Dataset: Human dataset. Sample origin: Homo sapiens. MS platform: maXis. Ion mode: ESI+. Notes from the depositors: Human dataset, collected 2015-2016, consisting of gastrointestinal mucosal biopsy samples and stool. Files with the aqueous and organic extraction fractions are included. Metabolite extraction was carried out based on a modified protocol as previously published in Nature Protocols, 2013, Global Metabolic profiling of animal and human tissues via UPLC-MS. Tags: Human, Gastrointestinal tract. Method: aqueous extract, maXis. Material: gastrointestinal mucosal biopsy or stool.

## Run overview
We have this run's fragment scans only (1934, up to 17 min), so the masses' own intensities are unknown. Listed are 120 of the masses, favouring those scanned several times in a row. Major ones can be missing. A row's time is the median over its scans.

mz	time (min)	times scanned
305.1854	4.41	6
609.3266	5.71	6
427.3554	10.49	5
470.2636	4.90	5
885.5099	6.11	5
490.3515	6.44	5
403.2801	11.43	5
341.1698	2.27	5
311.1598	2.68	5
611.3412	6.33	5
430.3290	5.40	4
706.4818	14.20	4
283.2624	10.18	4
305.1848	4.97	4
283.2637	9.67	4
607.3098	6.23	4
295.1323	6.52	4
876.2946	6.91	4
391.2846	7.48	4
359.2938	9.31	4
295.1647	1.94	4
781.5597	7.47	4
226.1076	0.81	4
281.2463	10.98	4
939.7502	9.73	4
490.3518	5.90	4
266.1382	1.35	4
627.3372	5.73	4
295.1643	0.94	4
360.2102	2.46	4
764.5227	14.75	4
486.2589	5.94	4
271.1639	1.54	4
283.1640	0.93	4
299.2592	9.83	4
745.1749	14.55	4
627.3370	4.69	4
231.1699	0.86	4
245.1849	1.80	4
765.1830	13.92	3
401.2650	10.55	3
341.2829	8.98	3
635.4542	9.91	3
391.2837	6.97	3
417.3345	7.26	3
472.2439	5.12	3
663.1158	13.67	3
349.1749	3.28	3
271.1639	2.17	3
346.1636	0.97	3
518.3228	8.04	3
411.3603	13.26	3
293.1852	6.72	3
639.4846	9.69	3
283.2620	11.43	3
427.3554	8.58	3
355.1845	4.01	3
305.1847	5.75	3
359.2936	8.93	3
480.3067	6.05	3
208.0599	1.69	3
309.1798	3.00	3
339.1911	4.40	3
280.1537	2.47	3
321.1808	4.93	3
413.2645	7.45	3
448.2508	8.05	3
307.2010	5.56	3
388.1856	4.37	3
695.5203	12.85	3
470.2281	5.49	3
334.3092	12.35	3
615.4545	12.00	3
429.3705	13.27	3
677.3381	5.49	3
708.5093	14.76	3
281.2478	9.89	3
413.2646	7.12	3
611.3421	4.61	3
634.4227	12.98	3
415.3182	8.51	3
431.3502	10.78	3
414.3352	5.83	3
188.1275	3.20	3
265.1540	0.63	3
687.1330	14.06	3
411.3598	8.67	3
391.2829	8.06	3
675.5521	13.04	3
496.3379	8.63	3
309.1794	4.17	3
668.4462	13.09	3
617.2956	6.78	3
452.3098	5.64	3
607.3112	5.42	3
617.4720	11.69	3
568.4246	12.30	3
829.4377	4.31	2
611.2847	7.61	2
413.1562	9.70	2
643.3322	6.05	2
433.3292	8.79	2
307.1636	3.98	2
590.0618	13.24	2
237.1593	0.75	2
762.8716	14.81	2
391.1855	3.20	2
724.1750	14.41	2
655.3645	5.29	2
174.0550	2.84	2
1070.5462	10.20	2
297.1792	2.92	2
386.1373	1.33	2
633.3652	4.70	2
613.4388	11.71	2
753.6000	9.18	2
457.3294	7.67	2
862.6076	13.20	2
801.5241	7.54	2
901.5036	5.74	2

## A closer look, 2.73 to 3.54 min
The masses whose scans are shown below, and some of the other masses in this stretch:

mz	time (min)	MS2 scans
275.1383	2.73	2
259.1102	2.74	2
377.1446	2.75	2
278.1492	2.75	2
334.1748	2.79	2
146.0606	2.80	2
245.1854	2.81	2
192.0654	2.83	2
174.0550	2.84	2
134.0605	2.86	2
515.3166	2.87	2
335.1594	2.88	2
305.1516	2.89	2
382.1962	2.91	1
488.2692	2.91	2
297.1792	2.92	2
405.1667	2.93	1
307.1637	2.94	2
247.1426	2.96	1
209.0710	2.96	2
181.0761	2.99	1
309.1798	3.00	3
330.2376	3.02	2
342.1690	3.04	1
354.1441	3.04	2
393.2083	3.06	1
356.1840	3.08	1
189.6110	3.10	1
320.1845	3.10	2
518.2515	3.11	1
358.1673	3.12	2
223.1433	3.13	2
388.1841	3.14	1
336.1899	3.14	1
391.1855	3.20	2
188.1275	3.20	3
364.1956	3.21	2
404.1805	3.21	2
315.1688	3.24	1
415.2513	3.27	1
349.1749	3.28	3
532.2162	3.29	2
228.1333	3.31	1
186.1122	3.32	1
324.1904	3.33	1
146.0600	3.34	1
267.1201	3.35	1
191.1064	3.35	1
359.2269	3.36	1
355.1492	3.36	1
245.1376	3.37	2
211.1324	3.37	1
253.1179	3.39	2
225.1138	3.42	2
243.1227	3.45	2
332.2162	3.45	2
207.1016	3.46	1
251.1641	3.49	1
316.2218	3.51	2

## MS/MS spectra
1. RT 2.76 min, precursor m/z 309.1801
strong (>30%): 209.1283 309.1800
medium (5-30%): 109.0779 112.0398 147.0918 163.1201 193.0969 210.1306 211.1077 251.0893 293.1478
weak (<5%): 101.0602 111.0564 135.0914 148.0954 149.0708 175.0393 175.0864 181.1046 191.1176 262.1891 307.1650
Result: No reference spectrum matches. Tentative formulas, best first: C16H25N2O4+, score 0.29. Small ions: 147.0918 C9H11N2+, 135.0914 C8H11N2+, 112.0398 C5H6NO2+, 101.0602 C5H9O2+.

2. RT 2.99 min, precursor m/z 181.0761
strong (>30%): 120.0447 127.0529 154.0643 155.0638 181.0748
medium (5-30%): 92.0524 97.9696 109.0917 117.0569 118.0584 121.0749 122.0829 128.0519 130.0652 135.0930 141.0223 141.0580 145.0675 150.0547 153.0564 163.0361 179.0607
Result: Composition C12H9N2+; not identified further. A better scan would help confirm this.

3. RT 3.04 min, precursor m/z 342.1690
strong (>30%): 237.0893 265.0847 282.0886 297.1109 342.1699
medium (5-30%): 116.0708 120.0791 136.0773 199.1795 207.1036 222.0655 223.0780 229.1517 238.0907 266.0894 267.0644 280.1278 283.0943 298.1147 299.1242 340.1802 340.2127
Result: Composition C20H24NO4+; not identified further. (p = 1.00). Likely class: Aporphines.
Fragment ions:
116.0708 = C5H10NO2+
207.1036 = C15H13N+•
265.0847 = C17H13O3+
282.0886 = C17H14O4+•
297.1109 = C18H17O4+ (loss of C2H7N)
342.1699 = precursor

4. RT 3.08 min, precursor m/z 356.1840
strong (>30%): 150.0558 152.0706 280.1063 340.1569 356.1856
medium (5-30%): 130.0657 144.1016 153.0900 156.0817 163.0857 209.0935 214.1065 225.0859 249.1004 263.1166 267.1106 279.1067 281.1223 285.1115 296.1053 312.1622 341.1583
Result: Ion formula probably C21H26NO4+.

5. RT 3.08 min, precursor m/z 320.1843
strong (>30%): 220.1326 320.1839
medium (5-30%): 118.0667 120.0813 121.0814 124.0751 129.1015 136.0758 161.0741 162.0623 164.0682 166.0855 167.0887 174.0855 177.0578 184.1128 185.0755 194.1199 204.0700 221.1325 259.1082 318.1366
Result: Likely formula C18H25NO4 ([M+H]+, ion C18H26NO4+). (p = 0.83).
Fragment ions:
120.0813 = C8H10N+
124.0751 = C7H10NO+
136.0758 = C8H10NO+
166.0855 = C9H12NO2+
184.1128 = C13H14N+
220.1326 = C13H18NO2+
221.1325 = C17H17+
320.1839 = precursor

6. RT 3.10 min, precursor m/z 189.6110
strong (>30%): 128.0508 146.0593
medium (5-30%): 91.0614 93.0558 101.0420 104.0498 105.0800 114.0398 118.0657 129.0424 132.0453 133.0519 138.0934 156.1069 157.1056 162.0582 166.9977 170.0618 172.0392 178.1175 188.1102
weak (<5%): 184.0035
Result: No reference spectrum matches. No formula scored well.

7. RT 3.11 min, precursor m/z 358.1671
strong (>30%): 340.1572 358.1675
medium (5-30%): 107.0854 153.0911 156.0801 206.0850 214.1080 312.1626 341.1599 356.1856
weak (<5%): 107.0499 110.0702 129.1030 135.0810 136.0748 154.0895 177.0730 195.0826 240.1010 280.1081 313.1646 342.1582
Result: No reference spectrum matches. No formula scored well. Precursor loses H2O to 340.1572, CH2O2 to 312.1626. Small ions: 156.0801 C11H10N+, 135.0810 C9H11O+, 129.1030 C6H13N2O+, 107.0854 C8H11+, 107.0499 C7H7O+.

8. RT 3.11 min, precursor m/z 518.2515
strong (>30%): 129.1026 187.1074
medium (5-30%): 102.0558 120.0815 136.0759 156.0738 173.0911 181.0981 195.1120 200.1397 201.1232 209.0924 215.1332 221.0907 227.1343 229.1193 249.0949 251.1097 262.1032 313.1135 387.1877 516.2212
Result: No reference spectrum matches. No formula scored well. Small ions: 173.0911 C7H13N2O3+, 136.0759 C8H10NO+, 129.1026 C6H13N2O+, 120.0815 C8H10N+.

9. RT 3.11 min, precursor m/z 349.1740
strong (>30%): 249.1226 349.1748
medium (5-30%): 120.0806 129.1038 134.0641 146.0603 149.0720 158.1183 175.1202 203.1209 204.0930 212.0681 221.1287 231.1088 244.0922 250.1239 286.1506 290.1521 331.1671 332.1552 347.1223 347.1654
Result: Ion formula probably C18H25N2O5+. (p = 0.58).
Chance of each structure for C18H24N2O5 [M+H]+:
CC(C)(C)OC(=O)N1CCN(CC(=O)O)C(=O)C1Cc1ccccc1, p=48%
other, p=52%
Fragment ions:
120.0806 = C8H10N+
146.0603 = C9H8NO+
158.1183 = C8H16NO2+
221.1287 = C12H17N2O2+
249.1226 = C13H17N2O3+
349.1748 = precursor

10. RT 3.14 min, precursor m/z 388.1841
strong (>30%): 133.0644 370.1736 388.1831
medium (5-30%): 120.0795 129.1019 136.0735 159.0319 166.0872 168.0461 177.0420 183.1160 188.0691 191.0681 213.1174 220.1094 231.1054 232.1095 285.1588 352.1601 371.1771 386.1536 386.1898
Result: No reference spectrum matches. No formula scored well. Precursor loses H2O to 370.1736.

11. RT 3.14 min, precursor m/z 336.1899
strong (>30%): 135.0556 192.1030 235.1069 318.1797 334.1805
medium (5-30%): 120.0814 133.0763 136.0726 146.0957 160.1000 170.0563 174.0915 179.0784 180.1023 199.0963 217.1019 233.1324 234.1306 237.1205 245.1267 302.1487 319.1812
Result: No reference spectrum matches. No formula scored well. Precursor loses H2O to 318.1797, C3H9NO2 to 245.1267. Small ions: 146.0957 C10H12N+, 133.0763 C8H9N2+, 120.0814 C8H10N+.

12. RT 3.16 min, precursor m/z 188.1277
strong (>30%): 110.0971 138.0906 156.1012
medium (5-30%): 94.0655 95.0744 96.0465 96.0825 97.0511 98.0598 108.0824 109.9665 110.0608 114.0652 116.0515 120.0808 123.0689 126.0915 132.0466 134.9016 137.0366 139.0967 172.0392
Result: Likely formula C9H17NO3 ([M+H]+, ion C9H18NO3+). (p = 0.92).
Fragment ions:
94.0655 = C6H8N+
98.0598 = C5H8NO+ (loss of C4H10O2)
110.0608 = C6H8NO+
110.0971 = C7H12N+ (loss of C2H6O3)
120.0808 = C8H10N+
126.0915 = C7H12NO+ (loss of C2H6O2)
138.0906 = C8H12NO+
156.1012 = C8H14NO2+ (loss of CH4O)

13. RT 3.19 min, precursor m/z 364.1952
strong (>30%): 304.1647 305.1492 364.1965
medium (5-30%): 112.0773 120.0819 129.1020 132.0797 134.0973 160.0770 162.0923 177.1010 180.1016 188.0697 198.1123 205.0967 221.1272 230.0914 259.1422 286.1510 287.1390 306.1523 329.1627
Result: Reads as metal adduct ion. (p = 0.50)

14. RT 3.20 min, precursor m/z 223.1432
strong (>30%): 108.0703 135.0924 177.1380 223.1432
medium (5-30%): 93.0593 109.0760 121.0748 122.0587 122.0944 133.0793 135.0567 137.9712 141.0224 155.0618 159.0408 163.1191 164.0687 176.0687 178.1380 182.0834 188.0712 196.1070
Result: Composition C12H19N2O2+; not identified further.

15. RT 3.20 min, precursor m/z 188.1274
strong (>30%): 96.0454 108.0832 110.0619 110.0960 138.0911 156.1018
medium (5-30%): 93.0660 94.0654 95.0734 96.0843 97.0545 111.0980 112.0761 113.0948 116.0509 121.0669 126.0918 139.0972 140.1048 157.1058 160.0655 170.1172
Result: Composition C9H18NO3+; not identified further. A better scan would help confirm this.

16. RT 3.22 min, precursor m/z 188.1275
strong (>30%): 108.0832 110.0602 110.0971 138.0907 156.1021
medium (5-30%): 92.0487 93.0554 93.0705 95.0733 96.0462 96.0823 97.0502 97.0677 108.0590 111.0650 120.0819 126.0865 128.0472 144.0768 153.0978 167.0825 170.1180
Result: Likely formula C9H17NO3 ([M+H]+, ion C9H18NO3+). (p = 0.91).
Fragment ions:
92.0487 = C6H6N+
93.0554 = C3H9O3+ (loss of C6H9N)
93.0705 = C7H9+
110.0602 = C6H8NO+
110.0971 = C7H12N+ (loss of C2H6O3)
138.0907 = C8H12NO+
156.1021 = C8H14NO2+ (loss of CH4O)
170.1180 = C9H16NO2+ (loss of H2O)

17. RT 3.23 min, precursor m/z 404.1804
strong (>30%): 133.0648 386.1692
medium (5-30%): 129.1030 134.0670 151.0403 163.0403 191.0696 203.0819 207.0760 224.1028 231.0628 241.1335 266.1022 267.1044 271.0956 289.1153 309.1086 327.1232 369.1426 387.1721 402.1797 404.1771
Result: Ion formula probably C20H26N3O6+. (p = 0.59).
Fragment ions:
129.1030 = C6H13N2O+
133.0648 = C9H9O+
191.0696 = C11H11O3+
203.0819 = C11H11N2O2+
207.0760 = C10H11N2O3+
224.1028 = C10H14N3O3+
231.0628 = C11H9N3O3+•
241.1335 = C15H17N2O+
266.1022 = C13H16NO5+
271.0956 = C16H15O4+
309.1086 = C14H17N2O6+ (loss of C6H9N)
327.1232 = C19H19O5+ (loss of CH7N3O)
369.1426 = C20H21N2O5+ (loss of H2O + NH3)
386.1692 = C20H24N3O5+ (loss of H2O)
404.1771 = precursor

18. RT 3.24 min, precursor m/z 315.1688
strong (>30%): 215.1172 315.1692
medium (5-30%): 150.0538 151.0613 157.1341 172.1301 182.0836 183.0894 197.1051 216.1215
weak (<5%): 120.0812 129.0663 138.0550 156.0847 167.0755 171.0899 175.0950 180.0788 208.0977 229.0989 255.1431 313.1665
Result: Ion formula probably C18H23N2O3+. (p = 0.63).
Fragment ions:
120.0812 = C8H10N+
138.0550 = C7H8NO2+
157.1341 = C8H17N2O+
208.0977 = C11H14NO3+
215.1172 = C13H15N2O+

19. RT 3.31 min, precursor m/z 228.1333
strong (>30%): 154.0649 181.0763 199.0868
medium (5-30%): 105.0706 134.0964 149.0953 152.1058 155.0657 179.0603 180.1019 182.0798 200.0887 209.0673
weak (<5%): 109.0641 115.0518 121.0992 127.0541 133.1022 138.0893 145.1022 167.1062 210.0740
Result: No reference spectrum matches. No formula scored well.

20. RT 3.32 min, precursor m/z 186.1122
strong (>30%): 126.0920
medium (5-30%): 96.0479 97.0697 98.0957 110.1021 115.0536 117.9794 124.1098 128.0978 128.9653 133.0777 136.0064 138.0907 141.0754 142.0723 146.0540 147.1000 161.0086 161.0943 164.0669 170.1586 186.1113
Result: Composition C9H16NO3+; not identified further. Some main peaks are unassigned, so the spectrum may be mixed.

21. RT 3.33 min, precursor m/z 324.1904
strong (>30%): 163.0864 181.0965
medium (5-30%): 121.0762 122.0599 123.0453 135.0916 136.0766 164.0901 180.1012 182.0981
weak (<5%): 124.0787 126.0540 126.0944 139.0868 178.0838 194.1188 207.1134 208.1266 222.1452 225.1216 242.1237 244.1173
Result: Likely formula C16H25N3O4 ([M+H]+, ion C16H26N3O4+). A better scan would help confirm this. (p = 0.71).
Fragment ions:
121.0762 = C7H9N2+
122.0599 = C7H8NO+
135.0916 = C8H11N2+
136.0766 = C8H10NO+
139.0868 = C7H11N2O+
163.0864 = C9H11N2O+
180.1012 = C10H14NO2+
181.0965 = C9H13N2O2+
207.1134 = C11H15N2O2+

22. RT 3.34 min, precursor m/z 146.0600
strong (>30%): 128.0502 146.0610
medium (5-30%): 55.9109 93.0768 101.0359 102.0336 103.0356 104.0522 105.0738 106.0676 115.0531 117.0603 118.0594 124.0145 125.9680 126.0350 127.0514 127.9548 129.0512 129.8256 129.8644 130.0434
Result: Composition C9H8NO+; not identified further. (p = 0.97).
Fragment ions:
102.0336 = C7H4N+ (loss of C2H4O)
128.0502 = C9H6N+ (loss of H2O)
146.0610 = precursor

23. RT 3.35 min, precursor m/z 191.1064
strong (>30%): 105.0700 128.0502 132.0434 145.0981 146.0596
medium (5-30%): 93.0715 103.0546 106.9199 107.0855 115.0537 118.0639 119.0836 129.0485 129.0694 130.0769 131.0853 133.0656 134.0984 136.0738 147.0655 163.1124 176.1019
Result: Ion formula probably C12H15O2+. Some main peaks are unassigned, so the spectrum may be mixed.

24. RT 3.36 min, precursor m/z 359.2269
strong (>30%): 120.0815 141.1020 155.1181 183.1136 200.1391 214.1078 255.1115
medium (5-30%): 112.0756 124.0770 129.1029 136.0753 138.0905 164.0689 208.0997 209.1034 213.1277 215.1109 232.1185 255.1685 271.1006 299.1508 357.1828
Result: Tentatively Asn-Ile-Leu, CCC(C)C(NC(=O)C(N)CC(N)=O)C(=O)NC(CC(C)C)C(=O)O or a related isomer (C16H30N4O5, [M+H]+). A better scan would help confirm this. (p = 0.50).
Fragment ions:
112.0756 = C6H10NO+
120.0815 = C8H10N+
129.1029 = C6H13N2O+
136.0753 = C8H10NO+
138.0905 = C8H12NO+
141.1020 = C7H13N2O+
155.1181 = C8H15N2O+
164.0689 = C7H8N4O+•
183.1136 = C9H15N2O2+
200.1391 = C9H18N3O2+
214.1078 = C10H16NO4+
232.1185 = C10H18NO5+

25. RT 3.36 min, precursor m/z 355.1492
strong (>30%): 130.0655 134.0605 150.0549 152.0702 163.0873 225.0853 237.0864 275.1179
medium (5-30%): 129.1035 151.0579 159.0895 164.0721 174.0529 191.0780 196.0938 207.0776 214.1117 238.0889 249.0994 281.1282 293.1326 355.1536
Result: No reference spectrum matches. No formula scored well. Precursor loses C8H13NO5 to 152.0702. Small ions: 130.0655 C9H8N+.

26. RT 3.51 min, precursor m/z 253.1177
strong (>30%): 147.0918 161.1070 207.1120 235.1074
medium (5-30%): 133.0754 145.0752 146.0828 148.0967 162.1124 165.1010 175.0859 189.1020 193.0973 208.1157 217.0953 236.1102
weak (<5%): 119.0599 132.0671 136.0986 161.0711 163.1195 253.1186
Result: Likely formula C12H16N2O4 ([M+H]+, ion C12H17N2O4+). (p = 1.00). Likely class: Diazines.
Chance of each structure for C12H16N2O4 [M+H]+:
3-ethyl-2,5-pyrazinedipropanoic acid, CCc1nc(CCC(=O)O)cnc1CCC(=O)O, p=43%
Cc1nc(CCC(=O)O)c(C)nc1CCC(=O)O, p=11%
O=C(O)CCCc1cnc(CCCC(=O)O)cn1 (in silico), p=3%
other, p=43%
Fragment ions:
133.0754 = C8H9N2+
145.0752 = C9H9N2+
147.0918 = C9H11N2+
161.0711 = C9H9N2O+ (loss of C3H8O3)
161.1070 = C10H13N2+ (loss of C2H4O4)
175.0859 = C10H11N2O+ (loss of C2H6O3)
189.1020 = C11H13N2O+ (loss of CH2O2 + H2O)
193.0973 = C10H13N2O2+ (loss of C2H4O2)
207.1120 = C11H15N2O2+ (loss of CH2O2)
235.1074 = C12H15N2O3+ (loss of H2O)
253.1186 = precursor

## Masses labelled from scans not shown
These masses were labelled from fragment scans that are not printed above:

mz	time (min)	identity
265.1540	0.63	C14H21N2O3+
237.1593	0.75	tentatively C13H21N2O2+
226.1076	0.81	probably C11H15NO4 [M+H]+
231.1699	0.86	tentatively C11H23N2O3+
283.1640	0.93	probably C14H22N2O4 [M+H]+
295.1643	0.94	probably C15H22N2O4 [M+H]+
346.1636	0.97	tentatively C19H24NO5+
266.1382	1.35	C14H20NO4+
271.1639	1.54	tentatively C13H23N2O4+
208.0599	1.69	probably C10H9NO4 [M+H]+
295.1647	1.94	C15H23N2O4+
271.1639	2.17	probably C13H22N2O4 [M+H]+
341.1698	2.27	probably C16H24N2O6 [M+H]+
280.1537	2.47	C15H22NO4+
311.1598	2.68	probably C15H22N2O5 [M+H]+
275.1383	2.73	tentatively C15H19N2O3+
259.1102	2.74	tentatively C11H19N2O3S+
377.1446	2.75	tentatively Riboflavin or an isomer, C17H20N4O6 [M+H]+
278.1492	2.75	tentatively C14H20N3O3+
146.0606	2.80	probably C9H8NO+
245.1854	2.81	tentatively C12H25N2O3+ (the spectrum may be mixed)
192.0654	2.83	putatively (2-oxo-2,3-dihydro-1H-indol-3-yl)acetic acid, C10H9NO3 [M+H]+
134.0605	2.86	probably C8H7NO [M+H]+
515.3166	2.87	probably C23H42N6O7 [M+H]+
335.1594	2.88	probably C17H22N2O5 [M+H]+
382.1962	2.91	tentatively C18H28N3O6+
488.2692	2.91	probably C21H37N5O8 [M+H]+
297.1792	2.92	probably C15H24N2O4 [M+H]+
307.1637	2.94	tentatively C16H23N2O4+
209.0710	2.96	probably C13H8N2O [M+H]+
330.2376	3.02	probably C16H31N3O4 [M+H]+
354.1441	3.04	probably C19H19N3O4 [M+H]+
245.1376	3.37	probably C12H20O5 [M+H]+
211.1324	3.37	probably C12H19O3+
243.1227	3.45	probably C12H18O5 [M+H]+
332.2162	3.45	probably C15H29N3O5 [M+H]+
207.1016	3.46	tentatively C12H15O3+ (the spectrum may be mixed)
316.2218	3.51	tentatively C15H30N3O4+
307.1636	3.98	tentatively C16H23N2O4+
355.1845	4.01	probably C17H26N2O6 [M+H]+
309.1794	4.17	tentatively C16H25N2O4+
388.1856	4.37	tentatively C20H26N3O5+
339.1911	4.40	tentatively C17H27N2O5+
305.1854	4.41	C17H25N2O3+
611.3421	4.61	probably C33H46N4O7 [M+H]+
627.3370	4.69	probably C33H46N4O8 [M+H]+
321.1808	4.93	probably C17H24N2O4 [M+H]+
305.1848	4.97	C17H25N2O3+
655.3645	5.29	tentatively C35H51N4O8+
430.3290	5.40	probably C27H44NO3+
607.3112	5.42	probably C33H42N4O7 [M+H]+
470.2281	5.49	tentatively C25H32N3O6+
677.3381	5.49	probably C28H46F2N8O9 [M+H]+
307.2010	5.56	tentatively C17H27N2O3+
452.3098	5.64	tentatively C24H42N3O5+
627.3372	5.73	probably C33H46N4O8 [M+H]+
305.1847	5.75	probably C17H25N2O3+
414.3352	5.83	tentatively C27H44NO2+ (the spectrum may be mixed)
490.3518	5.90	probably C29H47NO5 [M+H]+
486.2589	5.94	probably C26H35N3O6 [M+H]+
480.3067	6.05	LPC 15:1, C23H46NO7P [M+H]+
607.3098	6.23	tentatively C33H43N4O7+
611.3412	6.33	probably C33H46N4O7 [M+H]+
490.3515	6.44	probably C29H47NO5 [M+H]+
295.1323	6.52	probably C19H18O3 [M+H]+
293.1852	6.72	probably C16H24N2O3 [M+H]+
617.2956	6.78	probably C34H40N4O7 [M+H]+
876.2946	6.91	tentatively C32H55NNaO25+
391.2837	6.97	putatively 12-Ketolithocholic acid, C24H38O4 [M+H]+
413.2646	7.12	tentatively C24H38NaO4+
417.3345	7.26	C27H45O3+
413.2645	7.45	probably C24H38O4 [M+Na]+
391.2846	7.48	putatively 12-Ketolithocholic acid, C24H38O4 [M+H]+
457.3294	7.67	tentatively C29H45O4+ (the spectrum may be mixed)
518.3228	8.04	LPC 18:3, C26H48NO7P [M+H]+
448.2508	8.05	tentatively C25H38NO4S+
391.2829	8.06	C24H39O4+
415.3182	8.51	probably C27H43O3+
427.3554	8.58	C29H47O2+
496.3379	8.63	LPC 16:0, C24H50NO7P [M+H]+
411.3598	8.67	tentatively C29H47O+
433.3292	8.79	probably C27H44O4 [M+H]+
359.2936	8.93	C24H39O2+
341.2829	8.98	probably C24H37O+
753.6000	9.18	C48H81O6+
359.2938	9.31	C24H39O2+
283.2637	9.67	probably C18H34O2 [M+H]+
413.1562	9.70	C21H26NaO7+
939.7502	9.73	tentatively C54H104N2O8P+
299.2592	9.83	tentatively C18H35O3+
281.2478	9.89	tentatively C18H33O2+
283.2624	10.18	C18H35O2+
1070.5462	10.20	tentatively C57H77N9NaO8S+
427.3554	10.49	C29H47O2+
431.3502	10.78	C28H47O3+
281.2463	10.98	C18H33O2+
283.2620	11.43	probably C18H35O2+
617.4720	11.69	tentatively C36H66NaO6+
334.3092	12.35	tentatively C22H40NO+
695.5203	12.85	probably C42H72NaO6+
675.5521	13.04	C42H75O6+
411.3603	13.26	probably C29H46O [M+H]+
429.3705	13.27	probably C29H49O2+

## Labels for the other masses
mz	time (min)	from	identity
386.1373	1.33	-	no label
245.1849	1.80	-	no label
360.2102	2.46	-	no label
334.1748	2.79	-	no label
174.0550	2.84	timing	probably [M+H-H2O]+ of the molecule that gives 192.0654 (putatively (2-oxo-2,3-dihydro-1H-indol-3-yl)acetic acid)
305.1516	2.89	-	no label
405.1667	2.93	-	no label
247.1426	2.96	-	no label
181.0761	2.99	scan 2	probably C12H9N2+
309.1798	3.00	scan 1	no label
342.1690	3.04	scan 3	C20H24NO4+
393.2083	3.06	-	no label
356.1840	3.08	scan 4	tentatively C21H26NO4+
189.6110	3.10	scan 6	no label
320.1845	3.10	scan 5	probably C18H25NO4 [M+H]+
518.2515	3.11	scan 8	no label
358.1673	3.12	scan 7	no label
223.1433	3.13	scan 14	probably C12H19N2O2+
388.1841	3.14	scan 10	no label
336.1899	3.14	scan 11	no label
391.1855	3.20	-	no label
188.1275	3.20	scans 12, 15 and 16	probably C9H17NO3 [M+H]+
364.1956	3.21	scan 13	probably a metal adduct ion
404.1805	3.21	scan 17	tentatively C20H26N3O6+
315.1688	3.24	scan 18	tentatively C18H23N2O3+
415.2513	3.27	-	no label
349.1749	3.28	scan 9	tentatively C18H25N2O5+
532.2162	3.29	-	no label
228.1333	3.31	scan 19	no label
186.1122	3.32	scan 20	probably C9H16NO3+ (the spectrum may be mixed)
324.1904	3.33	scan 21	probably C16H25N3O4 [M+H]+
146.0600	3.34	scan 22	C9H8NO+
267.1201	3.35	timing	probably [M+Na]+ of the molecule that gives 245.1376 (C12H20O5)
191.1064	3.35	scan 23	tentatively C12H15O2+ (the spectrum may be mixed)
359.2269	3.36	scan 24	tentatively Asn-Ile-Leu or an isomer, C16H30N4O5 [M+H]+
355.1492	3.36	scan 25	no label
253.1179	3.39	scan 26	probably C12H16N2O4 [M+H]+
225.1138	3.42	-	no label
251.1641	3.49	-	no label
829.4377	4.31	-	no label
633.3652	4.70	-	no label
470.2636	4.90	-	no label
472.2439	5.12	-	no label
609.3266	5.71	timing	probably [M+H-H2O]+ of the molecule that gives 627.3372 (C33H46N4O8)
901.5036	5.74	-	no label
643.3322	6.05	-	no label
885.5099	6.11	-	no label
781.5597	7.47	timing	probably [2M+H]+ of the molecule that gives 391.2846 (putatively 12-Ketolithocholic acid)
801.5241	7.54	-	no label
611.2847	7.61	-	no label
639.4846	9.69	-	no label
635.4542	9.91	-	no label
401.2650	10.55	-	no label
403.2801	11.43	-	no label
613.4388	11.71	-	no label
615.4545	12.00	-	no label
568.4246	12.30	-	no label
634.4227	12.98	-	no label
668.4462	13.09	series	probably a PEG-type polymer or detergent, in a series with steps of C2H4O
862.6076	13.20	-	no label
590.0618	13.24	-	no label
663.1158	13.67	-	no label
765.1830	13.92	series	probably a PEG-type polymer or detergent, in a series with steps of C2H4O
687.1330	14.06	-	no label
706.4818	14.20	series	probably a PEG-type polymer or detergent, in a series with steps of C2H4O
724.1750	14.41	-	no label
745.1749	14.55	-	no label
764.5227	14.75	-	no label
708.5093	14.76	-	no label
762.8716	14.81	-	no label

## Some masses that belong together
- At 2.83 min, 2 masses probably come from one molecule, putatively (2-oxo-2,3-dihydro-1H-indol-3-yl)acetic acid (C10H9NO3): 192.0654 [M+H]+ and 174.0550 [M+H-H2O]+.
- At 3.37 min, 2 masses probably come from one molecule, C12H20O5: 245.1376 [M+H]+ and 267.1201 [M+Na]+.
- At 5.73 min, 2 masses probably come from one molecule, C33H46N4O8: 627.3372 [M+H]+ and 609.3266 [M+H-H2O]+.
- At 7.48 min, 2 masses probably come from one molecule, putatively 12-Ketolithocholic acid (C24H38O4): 391.2846 [M+H]+ and 781.5597 [2M+H]+.